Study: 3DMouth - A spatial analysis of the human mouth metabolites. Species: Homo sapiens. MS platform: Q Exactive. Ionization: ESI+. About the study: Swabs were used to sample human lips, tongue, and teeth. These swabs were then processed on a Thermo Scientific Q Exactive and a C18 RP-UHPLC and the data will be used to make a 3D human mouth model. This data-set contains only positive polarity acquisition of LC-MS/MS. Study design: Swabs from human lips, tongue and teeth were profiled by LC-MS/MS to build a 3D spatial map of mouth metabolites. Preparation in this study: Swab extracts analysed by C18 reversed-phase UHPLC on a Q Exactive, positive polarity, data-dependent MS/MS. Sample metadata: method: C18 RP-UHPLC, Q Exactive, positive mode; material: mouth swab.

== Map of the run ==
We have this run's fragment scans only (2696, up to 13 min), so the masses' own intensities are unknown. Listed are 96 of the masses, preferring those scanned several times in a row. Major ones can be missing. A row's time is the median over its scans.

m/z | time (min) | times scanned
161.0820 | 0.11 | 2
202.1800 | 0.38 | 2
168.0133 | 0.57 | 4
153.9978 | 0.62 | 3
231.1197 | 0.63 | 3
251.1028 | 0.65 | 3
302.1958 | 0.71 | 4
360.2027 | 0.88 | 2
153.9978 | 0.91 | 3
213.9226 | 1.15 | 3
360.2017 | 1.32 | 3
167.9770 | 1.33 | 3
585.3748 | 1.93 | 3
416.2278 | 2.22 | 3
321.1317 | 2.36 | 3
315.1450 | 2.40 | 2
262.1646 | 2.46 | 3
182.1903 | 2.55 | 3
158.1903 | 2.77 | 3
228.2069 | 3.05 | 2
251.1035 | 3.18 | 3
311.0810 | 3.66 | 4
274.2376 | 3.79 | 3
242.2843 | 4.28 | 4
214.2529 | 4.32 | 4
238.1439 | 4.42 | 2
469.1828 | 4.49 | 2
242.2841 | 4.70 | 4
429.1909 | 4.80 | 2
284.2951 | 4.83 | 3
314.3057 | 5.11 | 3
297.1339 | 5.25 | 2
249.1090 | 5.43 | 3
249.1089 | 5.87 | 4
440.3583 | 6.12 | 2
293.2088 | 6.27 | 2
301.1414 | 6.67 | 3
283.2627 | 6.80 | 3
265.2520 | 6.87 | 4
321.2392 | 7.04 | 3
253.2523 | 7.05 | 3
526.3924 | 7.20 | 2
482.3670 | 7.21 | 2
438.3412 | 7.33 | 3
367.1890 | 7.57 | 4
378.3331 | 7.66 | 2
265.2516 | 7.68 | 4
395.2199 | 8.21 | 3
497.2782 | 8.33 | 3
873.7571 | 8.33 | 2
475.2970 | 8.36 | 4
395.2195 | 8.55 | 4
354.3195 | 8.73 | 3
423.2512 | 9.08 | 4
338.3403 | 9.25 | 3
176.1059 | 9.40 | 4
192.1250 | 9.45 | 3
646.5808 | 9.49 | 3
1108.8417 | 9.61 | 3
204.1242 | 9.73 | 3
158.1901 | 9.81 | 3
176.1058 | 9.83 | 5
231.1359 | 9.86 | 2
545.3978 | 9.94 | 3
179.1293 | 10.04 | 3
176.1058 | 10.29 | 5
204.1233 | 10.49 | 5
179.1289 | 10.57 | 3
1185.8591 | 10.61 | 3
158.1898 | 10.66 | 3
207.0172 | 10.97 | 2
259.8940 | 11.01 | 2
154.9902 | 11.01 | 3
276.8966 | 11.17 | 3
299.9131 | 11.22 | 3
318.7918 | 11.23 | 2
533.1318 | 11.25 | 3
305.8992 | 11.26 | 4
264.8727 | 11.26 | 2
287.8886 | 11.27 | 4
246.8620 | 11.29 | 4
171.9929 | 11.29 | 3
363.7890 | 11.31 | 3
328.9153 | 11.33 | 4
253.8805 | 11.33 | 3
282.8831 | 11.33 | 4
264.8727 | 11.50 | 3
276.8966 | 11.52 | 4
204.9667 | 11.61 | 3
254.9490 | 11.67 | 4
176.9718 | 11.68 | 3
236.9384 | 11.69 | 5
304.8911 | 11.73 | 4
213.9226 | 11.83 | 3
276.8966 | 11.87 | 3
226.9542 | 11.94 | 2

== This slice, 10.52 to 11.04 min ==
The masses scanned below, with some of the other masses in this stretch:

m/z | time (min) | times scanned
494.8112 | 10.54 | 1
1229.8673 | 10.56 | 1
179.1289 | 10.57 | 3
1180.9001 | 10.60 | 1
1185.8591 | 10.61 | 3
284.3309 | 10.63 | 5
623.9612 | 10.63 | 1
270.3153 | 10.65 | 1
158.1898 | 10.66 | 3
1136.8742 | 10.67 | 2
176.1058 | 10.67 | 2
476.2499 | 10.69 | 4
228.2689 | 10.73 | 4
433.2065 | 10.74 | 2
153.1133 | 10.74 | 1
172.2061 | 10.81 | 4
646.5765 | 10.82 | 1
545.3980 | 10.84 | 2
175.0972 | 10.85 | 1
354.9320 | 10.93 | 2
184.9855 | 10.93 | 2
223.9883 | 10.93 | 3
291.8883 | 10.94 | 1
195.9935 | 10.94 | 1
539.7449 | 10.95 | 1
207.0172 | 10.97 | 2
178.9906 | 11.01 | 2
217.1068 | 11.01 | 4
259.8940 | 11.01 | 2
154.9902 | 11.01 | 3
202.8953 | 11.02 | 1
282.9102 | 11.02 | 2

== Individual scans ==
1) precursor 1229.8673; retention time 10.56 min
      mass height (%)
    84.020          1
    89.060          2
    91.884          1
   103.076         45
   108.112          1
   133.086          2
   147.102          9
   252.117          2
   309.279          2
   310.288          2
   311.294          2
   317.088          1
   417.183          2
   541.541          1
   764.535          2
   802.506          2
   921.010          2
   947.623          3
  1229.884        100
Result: Small ions: 147.102 C7H15O3+, 103.076 C5H11O2+. Formula: undetermined. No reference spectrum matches.

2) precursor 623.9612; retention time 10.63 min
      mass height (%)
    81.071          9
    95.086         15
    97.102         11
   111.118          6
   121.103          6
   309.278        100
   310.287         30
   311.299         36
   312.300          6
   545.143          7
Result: Small ions: 111.118 C8H15+, 97.102 C7H13+, 95.086 C7H11+. Formula: undetermined. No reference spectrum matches.

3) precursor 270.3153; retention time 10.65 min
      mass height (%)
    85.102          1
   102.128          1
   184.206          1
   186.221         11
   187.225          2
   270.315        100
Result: Small ions: 102.128 C6H16N+, 85.102 C6H13+. Formula: undetermined. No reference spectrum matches.

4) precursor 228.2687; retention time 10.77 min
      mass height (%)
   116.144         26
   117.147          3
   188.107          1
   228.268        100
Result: Ion formula probably C15H34N+. Class: Organonitrogen compounds. A better scan would help confirm this.
Peak assignments: m/z 228.268 precursor; m/z 116.144 C7H18N+

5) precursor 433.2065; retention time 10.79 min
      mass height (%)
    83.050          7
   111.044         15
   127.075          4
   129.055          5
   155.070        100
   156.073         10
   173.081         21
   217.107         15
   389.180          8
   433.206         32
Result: Likely formula C20H32O10 ([M+H]+, ion C20H33O10+). A better scan would help confirm this.
Ranked candidates for C20H32O10 [M+H]+: 1,4,7,14,17,20-hexaoxacyclohexacosane-8,13,21,26-tetrone, O=C1CCCCC(=O)OCCOCCOC(=O)CCCCC(=O)OCCOCCO1: 37%; something else: 63%
Peak assignments: m/z 433.206 precursor; m/z 129.055 C6H9O3+; m/z 127.075 C7H11O2+; m/z 111.044 C6H7O2+; m/z 83.050 C5H7O+

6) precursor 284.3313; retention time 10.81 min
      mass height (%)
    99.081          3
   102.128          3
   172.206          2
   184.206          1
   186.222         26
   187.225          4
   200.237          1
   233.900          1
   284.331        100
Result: Small ions: 102.128 C6H16N+. Formula: undetermined. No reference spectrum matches.

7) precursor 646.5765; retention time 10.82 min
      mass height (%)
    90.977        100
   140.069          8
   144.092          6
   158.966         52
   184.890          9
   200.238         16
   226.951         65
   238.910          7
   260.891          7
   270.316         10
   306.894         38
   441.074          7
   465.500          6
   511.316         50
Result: Reads as inorganic or metal-containing ion.

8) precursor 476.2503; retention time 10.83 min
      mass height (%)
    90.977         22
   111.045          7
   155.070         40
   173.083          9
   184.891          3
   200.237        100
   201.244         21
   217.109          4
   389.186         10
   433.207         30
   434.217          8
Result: Ion formula probably C22H38NO10+. Another ion of the same compound would help confirm this.

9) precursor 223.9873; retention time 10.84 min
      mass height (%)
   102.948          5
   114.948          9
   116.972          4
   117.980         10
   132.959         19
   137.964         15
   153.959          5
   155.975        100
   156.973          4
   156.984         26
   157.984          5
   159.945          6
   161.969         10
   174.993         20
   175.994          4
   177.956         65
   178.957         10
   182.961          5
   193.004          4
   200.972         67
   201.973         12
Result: Reads as inorganic or metal-containing ion.

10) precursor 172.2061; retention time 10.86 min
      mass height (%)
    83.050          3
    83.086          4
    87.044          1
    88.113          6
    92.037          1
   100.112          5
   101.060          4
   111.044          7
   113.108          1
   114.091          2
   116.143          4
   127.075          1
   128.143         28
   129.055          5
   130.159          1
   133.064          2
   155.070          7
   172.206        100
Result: Likely formula C11H25N ([M+H]+, ion C11H26N+). Class: Organonitrogen compounds.
Peak assignments: m/z 172.206 precursor; m/z 130.159 C8H20N+ loss of C3H6; m/z 128.143 C8H18N+ loss of C3H8; m/z 116.143 C7H18N+ loss of C4H8; m/z 100.112 C6H14N+ loss of C5H12; m/z 88.113 C5H14N+ loss of C6H12; m/z 83.086 C6H11+

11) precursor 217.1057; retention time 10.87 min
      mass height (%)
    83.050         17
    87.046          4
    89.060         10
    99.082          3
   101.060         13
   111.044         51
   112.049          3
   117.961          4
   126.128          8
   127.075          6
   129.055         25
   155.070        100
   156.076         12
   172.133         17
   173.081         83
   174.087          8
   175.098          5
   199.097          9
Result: Small ions: 101.060 C5H9O2+, 89.060 C4H9O2+, 83.050 C5H7O+. Formula: undetermined. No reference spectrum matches.

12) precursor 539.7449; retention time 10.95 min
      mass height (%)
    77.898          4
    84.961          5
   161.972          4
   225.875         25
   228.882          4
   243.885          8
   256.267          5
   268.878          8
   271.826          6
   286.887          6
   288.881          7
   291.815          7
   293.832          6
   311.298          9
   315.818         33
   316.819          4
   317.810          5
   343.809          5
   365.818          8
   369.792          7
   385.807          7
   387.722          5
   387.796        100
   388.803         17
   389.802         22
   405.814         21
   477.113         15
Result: Reads as inorganic or metal-containing ion.

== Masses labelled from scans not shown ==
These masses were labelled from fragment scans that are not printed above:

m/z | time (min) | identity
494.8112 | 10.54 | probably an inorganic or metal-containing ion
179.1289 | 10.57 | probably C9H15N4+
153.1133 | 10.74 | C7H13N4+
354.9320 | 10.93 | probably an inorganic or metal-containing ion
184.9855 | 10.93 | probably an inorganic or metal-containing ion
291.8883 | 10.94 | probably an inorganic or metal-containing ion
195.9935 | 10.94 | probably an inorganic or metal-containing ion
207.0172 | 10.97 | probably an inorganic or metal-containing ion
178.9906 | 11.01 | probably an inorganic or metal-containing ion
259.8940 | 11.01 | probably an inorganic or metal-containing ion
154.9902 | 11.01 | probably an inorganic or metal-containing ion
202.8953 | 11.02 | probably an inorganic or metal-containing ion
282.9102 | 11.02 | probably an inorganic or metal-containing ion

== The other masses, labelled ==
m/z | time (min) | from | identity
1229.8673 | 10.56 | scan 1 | no label
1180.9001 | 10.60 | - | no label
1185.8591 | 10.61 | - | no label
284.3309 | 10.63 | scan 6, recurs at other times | no label (perhaps background, or a peak's tail)
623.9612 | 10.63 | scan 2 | no label
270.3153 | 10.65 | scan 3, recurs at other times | no label (perhaps background, or a peak's tail)
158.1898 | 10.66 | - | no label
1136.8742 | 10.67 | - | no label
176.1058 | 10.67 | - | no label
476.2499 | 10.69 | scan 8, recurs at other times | tentatively C22H38NO10+ (perhaps background, or a peak's tail)
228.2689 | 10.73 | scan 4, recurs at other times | tentatively C15H34N+ (perhaps background, or a peak's tail)
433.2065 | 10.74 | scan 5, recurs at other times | probably C20H32O10 [M+H]+ (perhaps background, or a peak's tail)
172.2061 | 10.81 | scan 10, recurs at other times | probably C11H25N [M+H]+ (perhaps background, or a peak's tail)
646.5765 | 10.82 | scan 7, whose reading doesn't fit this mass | no label
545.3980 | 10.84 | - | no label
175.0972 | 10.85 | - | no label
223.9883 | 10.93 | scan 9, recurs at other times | probably an inorganic or metal-containing ion (perhaps background, or a peak's tail)
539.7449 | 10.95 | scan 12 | probably an inorganic or metal-containing ion
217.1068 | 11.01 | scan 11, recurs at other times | no label (perhaps background, or a peak's tail)